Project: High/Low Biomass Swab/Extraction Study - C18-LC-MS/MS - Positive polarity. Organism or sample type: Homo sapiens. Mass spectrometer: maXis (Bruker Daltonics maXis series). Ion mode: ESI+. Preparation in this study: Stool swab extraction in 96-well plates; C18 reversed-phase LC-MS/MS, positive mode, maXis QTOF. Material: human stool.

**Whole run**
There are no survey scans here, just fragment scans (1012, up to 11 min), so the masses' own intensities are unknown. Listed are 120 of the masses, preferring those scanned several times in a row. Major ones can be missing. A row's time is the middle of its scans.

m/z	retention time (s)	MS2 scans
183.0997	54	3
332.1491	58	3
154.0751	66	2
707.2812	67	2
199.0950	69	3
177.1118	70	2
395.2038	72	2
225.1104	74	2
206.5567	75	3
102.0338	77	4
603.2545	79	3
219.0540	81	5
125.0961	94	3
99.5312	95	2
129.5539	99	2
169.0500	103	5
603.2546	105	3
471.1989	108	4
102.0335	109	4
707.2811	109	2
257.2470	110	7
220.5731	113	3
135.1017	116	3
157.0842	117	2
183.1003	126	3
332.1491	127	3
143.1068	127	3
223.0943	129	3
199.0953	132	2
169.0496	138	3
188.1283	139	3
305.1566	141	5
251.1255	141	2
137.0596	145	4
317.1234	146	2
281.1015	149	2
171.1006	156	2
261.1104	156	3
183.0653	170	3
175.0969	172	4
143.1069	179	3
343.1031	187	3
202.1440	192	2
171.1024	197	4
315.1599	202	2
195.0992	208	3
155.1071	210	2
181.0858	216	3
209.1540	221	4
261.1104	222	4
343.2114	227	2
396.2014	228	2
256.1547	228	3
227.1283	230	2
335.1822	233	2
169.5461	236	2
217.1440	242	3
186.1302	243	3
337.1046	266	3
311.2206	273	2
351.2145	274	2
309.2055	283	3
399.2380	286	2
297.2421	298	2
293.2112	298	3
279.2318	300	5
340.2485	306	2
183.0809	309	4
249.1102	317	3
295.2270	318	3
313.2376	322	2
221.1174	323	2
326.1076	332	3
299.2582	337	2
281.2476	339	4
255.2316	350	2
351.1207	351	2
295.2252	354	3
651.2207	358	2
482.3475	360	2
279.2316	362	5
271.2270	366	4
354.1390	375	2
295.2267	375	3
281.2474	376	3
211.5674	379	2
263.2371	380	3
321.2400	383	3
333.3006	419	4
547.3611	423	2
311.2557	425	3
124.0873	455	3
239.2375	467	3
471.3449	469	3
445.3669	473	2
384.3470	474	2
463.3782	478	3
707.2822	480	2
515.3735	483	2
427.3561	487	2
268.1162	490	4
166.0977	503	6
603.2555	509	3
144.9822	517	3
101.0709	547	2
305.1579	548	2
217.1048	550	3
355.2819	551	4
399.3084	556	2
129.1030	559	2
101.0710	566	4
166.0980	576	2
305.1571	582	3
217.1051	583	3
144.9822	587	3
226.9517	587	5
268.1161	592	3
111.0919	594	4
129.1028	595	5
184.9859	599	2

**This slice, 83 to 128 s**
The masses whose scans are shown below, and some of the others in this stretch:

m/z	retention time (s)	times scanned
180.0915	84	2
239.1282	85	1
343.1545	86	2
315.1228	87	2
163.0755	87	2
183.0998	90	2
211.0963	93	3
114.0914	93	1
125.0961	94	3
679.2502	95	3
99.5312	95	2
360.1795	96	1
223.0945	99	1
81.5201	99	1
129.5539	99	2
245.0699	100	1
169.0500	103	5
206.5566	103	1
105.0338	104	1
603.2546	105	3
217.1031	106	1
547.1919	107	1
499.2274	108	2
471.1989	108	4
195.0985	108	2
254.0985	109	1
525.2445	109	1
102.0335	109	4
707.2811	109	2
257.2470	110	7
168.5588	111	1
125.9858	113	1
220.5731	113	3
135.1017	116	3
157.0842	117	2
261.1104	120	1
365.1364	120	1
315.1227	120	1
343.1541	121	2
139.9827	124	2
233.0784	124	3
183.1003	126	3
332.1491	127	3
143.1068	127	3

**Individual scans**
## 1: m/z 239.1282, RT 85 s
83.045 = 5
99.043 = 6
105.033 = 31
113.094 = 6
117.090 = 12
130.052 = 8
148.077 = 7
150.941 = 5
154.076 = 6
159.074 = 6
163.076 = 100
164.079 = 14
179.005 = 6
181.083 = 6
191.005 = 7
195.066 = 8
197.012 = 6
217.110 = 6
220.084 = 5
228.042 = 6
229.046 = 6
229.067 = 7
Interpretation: Likely formula C13H18O4 ([M+H]+, ion C13H19O4+).
Peak assignments: m/z 195.066 C10H11O4+ loss of C3H8; m/z 163.076 C10H11O2+ loss of C3H8O2; m/z 117.090 C6H13O2+; m/z 105.033 C7H5O+; m/z 99.043 C5H7O2+
Chance of each structure for C13H18O4 [M+H]+: 20% 1-(2-hydroxypropoxy)propan-2-yl benzoate, CC(O)COCC(C)OC(=O)c1ccccc1; 5% 1-(1-hydroxypropan-2-yloxy)propan-2-yl benzoate, CC(CO)OCC(C)OC(=O)c1ccccc1; 75% not listed

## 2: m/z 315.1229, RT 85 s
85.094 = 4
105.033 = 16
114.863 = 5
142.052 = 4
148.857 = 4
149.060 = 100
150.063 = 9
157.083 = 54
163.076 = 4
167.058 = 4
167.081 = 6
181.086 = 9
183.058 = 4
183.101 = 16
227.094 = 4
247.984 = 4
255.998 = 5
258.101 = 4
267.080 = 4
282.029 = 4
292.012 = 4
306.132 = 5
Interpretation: Tentatively Diethylene glycol dibenzoate, O=C(OCCOCCOC(=O)c1ccccc1)c1ccccc1 (C18H18O5, [M+H]+).
Peak assignments: m/z 183.101 C10H15O3+; m/z 181.086 C10H13O3+; m/z 163.076 C10H11O2+; m/z 149.060 C9H9O2+; m/z 105.033 C7H5O+
Chance of each structure for C18H18O5 [M+H]+: 50% Diethylene glycol dibenzoate, O=C(OCCOCCOC(=O)c1ccccc1)c1ccccc1; 50% not listed

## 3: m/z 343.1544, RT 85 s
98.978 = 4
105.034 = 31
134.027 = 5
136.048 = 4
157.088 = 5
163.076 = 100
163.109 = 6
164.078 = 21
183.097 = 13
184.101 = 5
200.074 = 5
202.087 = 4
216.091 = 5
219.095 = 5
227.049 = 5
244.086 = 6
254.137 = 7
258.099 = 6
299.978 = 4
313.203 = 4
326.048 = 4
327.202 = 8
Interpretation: [M+H]+ of C20H22O5; probably Di(propylene glycol) dibenzoate, CC(COCC(C)OC(=O)c1ccccc1)OC(=O)c1ccccc1 or a near isomer.
Peak assignments: m/z 163.076 C10H11O2+; m/z 105.034 C7H5O+
Chance of each structure for C20H22O5 [M+H]+: 43% Di(propylene glycol) dibenzoate, CC(COCC(C)OC(=O)c1ccccc1)OC(=O)c1ccccc1; 7% 2-(2-benzoyloxypropoxy)propyl benzoate, CC(COC(=O)c1ccccc1)OCC(C)OC(=O)c1ccccc1; 5% 3-(3-benzoyloxypropoxy)propyl benzoate, O=C(OCCCOCCCOC(=O)c1ccccc1)c1ccccc1; 45% not listed

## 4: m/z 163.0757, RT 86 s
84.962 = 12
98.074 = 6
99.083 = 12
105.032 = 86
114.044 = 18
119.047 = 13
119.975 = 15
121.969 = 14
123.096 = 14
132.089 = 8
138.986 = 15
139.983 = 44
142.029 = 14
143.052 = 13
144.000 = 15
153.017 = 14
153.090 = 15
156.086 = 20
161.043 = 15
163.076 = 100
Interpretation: Ion formula probably C10H11O2+. This scan alone may not settle the call. Much of the strong signal is not assigned to this ion.

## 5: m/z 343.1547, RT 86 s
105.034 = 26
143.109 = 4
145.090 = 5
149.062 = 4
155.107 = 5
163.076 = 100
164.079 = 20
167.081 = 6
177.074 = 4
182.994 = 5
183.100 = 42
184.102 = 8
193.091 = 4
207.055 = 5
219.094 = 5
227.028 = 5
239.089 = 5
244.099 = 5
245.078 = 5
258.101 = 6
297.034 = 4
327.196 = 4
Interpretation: [M+H]+ of C20H22O5; probably Di(propylene glycol) dibenzoate, CC(COCC(C)OC(=O)c1ccccc1)OC(=O)c1ccccc1 or a near isomer. Likely class: Benzene and substituted derivatives.
Peak assignments: m/z 239.089 C12H15O5+; m/z 163.076 C10H11O2+; m/z 155.107 C9H15O2+; m/z 105.034 C7H5O+
Chance of each structure for C20H22O5 [M+H]+: 43% Di(propylene glycol) dibenzoate, CC(COCC(C)OC(=O)c1ccccc1)OC(=O)c1ccccc1; 5% 2-(2-benzoyloxypropoxy)propyl benzoate, CC(COC(=O)c1ccccc1)OCC(C)OC(=O)c1ccccc1; 5% 3-(3-benzoyloxypropoxy)propyl benzoate, O=C(OCCCOCCCOC(=O)c1ccccc1)c1ccccc1; 47% not listed

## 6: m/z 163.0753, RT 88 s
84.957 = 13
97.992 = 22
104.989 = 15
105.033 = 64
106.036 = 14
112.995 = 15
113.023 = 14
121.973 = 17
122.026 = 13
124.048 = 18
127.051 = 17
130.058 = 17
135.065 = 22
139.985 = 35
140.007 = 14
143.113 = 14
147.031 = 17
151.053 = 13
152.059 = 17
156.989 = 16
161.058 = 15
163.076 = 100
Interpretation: Ion formula probably C10H11O2+. Possibly formed in the source. Much of the strong signal is not assigned to this ion.

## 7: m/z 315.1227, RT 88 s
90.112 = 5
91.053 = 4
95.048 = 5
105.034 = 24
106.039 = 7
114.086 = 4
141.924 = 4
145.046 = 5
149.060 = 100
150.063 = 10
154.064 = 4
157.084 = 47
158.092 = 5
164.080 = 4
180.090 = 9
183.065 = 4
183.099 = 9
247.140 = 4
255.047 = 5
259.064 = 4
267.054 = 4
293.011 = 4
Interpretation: [M+H]+ of C18H18O5; a weak lead is Diethylene glycol dibenzoate, O=C(OCCOCCOC(=O)c1ccccc1)c1ccccc1 or something close to it.
Peak assignments: m/z 149.060 C9H9O2+; m/z 105.034 C7H5O+
Chance of each structure for C18H18O5 [M+H]+: 43% Diethylene glycol dibenzoate, O=C(OCCOCCOC(=O)c1ccccc1)c1ccccc1; 57% not listed

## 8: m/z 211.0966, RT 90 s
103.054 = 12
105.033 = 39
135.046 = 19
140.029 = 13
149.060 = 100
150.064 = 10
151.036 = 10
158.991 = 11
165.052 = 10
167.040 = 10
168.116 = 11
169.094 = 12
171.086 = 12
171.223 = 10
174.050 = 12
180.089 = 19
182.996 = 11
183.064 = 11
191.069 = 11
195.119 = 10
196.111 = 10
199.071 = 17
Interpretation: Likely formula C11H14O4 ([M+H]+, ion C11H15O4+).

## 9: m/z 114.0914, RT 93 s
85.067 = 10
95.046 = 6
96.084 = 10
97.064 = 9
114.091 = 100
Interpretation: Composition C6H12NO+; not identified further. This scan alone may not settle the call.

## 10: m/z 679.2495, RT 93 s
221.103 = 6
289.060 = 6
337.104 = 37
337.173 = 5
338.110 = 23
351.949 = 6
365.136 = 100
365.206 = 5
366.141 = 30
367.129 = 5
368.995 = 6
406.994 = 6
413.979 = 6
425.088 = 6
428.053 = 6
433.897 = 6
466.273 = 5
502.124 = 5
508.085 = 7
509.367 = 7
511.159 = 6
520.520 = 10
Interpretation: Ion formula probably C35H35N8O5S+.
Peak assignments: m/z 508.085 C25H14N7O4S+; m/z 221.103 C10H13N4O2+
Chance of each structure for C35H34N8O5S [M+H]+: 20% [C-]#[N+]C(=Cc1cc2c(s1)-c1ccc(N(C)CCOC(=O)NCc3ccc(COc4nc(N)nc5nc[nH]c45)cc3)cc1C2(C)C)C(=O)OC; 6% COC(=O)C(C#N)=Cc1cc2c(s1)-c1ccc(N(C)CCOC(=O)NCc3ccc(COc4nc(N)nc5nc[nH]c45)cc3)cc1C2(C)C; 74% not listed

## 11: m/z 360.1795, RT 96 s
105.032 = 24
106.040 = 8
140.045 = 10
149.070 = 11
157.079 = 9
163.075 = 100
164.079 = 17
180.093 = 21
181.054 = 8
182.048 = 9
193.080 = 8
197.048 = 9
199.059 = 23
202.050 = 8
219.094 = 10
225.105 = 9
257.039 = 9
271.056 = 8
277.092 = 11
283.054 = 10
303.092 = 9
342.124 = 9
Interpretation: Ion formula probably C20H26NO5+. This scan alone may not settle the call.
Peak assignments: m/z 202.050 C11H8NO3+; m/z 199.059 C9H11O5+; m/z 163.075 C10H11O2+; m/z 105.032 C7H5O+

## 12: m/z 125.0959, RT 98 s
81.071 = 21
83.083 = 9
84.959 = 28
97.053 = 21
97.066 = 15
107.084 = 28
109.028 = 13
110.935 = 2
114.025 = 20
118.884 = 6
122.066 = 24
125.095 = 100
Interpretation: Ion formula probably C8H13O+.

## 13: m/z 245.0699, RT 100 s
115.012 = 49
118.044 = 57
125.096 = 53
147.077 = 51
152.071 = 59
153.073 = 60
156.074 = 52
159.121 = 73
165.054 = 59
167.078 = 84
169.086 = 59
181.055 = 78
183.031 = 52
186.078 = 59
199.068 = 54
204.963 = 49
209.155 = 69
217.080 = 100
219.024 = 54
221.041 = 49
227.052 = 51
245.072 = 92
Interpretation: Mass differences fit CH2O2 + H2O to 181.055.

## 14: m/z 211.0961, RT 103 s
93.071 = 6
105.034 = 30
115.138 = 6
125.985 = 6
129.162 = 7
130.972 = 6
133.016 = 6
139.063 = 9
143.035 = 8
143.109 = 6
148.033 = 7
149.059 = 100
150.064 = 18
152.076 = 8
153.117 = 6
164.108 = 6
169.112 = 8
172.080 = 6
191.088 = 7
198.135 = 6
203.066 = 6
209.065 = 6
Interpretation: Ion formula probably C11H15O4+.
Peak assignments: m/z 149.059 C9H9O2+ loss of C2H6O2; m/z 143.035 C6H7O4+ loss of C5H8; m/z 105.034 C7H5O+; m/z 93.071 C7H9+
Chance of each structure for C11H14O4 [M+H]+: 39% 2-(2-Hydroxyethoxy)ethyl benzoate, O=C(OCCOCCO)c1ccccc1; 61% not listed

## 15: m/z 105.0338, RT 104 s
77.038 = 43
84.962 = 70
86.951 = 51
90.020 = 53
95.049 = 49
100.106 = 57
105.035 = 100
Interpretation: Ion formula probably C7H5O+. This scan alone may not settle the call. Much of the strong signal is not assigned to this ion.

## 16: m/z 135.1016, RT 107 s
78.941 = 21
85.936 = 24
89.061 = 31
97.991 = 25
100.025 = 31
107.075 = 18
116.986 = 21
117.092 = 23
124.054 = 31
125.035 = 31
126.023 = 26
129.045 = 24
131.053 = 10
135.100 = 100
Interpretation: Ion formula probably C6H15O3+.

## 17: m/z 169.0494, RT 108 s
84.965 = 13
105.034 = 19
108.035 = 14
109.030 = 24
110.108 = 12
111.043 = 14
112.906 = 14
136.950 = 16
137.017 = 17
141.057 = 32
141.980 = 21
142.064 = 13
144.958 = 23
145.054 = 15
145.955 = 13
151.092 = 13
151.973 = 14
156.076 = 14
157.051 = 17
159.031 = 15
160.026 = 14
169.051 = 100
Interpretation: Ion formula probably C8H9O4+. Much of the strong signal is not assigned to this ion.

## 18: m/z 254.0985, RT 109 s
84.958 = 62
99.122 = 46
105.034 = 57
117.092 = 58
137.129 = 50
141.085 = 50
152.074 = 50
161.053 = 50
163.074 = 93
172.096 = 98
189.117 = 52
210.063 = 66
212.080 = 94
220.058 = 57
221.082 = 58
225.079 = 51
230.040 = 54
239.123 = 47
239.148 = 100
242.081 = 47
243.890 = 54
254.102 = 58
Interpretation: Unassigned.

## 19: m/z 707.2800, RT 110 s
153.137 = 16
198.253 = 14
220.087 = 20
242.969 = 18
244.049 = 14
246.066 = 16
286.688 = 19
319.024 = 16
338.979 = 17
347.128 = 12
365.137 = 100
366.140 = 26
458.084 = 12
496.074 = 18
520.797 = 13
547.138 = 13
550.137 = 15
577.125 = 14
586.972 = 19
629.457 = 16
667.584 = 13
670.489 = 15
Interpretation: Ion formula probably C40H44NaO10+. This ion alone may not settle the call.

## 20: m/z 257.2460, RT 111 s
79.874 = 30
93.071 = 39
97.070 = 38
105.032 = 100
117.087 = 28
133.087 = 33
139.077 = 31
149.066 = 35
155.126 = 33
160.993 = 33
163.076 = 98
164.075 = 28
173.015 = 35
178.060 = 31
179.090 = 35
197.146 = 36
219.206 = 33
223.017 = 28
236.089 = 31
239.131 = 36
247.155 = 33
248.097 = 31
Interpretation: Ion formula probably C16H33O2+. This scan alone may not settle the call. Much of the strong signal is not assigned to this ion.

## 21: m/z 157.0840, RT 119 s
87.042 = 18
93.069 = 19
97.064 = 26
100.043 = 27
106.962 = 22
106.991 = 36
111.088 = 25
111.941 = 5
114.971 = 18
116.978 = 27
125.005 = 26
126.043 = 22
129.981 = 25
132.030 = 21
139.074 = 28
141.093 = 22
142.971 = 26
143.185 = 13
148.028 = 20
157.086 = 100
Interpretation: Mass differences fit H2O to 139.074, CH5N to 126.043.

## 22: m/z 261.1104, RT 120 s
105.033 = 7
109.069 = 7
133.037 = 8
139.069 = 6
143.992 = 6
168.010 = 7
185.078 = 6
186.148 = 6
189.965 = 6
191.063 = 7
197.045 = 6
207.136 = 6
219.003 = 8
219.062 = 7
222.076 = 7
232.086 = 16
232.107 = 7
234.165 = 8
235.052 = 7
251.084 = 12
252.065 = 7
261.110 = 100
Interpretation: Ion formula probably C13H18NaO4+. This ion alone may not settle the call.

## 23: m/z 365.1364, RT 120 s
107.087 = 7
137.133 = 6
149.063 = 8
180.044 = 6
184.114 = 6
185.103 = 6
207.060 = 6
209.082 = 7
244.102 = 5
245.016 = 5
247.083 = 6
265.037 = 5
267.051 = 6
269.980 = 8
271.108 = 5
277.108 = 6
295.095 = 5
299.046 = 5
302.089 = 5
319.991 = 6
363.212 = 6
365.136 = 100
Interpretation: Composition C20H22NaO5+; not identified further. This ion alone may not settle the call.

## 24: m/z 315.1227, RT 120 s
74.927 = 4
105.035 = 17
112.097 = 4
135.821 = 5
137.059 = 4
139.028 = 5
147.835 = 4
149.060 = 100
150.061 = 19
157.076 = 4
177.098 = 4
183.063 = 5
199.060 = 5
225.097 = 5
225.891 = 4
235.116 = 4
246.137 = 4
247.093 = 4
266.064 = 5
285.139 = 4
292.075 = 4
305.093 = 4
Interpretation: Ion formula probably C18H19O5+.
Peak assignments: m/z 199.060 C9H11O5+; m/z 149.060 C9H9O2+; m/z 137.059 C8H9O2+; m/z 105.035 C7H5O+
Chance of each structure for C18H18O5 [M+H]+: 43% Diethylene glycol dibenzoate, O=C(OCCOCCOC(=O)c1ccccc1)c1ccccc1; 57% not listed

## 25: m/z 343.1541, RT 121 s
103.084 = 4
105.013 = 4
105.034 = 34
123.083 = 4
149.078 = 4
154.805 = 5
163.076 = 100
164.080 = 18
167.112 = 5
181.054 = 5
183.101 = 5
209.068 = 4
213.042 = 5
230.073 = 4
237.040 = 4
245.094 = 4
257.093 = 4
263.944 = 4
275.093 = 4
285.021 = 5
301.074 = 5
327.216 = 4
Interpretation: Tentatively Di(propylene glycol) dibenzoate, CC(COCC(C)OC(=O)c1ccccc1)OC(=O)c1ccccc1 (C20H22O5, [M+H]+). Likely class: Benzene and substituted derivatives.
Peak assignments: m/z 275.093 C15H15O5+ loss of C5H8; m/z 183.101 C10H15O3+; m/z 163.076 C10H11O2+; m/z 105.034 C7H5O+
Chance of each structure for C20H22O5 [M+H]+: 54% Di(propylene glycol) dibenzoate, CC(COCC(C)OC(=O)c1ccccc1)OC(=O)c1ccccc1; 8% 2-(2-benzoyloxypropoxy)propyl benzoate, CC(COC(=O)c1ccccc1)OCC(C)OC(=O)c1ccccc1; 7% 3-(3-benzoyloxypropoxy)propyl benzoate, O=C(OCCCOCCCOC(=O)c1ccccc1)c1ccccc1; 31% not listed

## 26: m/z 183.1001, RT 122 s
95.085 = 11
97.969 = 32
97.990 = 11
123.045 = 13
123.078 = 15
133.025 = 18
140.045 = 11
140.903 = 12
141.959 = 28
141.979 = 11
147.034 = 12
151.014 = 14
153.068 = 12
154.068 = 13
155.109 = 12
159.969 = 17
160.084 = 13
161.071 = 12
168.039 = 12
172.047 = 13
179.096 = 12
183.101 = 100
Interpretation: Composition C10H15O3+; not identified further. This scan alone may not settle the call. Much of the strong signal is not assigned to this ion.

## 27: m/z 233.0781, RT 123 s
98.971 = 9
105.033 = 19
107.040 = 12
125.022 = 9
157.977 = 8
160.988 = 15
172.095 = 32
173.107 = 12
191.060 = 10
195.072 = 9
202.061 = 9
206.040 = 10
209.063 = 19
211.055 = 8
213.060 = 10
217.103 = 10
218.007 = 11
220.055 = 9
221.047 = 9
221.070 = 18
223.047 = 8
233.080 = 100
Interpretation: Ion formula probably C11H14NaO4+. This ion alone may not settle the call.

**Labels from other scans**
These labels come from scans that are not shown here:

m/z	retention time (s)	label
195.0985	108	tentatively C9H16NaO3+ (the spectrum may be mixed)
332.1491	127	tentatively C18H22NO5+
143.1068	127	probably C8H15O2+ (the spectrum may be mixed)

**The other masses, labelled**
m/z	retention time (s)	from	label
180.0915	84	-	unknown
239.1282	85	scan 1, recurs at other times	probably C13H18O4 [M+H]+ (perhaps background, or a peak's tail)
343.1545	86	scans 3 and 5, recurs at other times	likely Di(propylene glycol) dibenzoate or an isomer, C20H22O5 [M+H]+, usually a lab contaminant (perhaps background, or a peak's tail)
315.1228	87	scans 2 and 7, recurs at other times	tentatively Diethylene glycol dibenzoate, C18H18O5 [M+H]+, usually a lab contaminant (perhaps background, or a peak's tail)
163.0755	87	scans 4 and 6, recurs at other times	tentatively C10H11O2+ (the spectrum may be mixed) (perhaps background, or a peak's tail)
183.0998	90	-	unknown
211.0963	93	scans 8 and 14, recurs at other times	probably C11H14O4 [M+H]+ (perhaps background, or a peak's tail)
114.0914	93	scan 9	probably C6H12NO+
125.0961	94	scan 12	tentatively C8H13O+
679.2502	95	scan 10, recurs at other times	tentatively C35H35N8O5S+ (perhaps background, or a peak's tail)
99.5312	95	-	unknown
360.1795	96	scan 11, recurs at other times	tentatively C20H26NO5+ (perhaps background, or a peak's tail)
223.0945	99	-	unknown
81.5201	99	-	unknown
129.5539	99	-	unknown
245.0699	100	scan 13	unknown
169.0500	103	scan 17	tentatively C8H9O4+ (the spectrum may be mixed)
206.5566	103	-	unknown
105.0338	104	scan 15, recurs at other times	tentatively C7H5O+ (the spectrum may be mixed) (perhaps background, or a peak's tail)
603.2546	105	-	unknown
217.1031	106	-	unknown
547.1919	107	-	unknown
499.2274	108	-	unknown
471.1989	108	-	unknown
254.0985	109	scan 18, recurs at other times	unknown (perhaps background, or a peak's tail)
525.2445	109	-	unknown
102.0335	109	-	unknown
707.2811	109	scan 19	tentatively C40H44NaO10+
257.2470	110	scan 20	tentatively C16H33O2+ (the spectrum may be mixed)
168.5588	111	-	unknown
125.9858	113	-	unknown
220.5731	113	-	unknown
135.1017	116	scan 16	tentatively C6H15O3+
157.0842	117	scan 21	unknown
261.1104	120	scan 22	tentatively C13H18NaO4+
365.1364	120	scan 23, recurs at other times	probably C20H22NaO5+ (perhaps background, or a peak's tail)
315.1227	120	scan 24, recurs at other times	tentatively C18H19O5+ (perhaps background, or a peak's tail)
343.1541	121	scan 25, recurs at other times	tentatively Di(propylene glycol) dibenzoate, C20H22O5 [M+H]+, usually a lab contaminant (perhaps background, or a peak's tail)
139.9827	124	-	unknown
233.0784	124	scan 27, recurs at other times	tentatively C11H14NaO4+ (perhaps background, or a peak's tail)
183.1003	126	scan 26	probably C10H15O3+ (the spectrum may be mixed)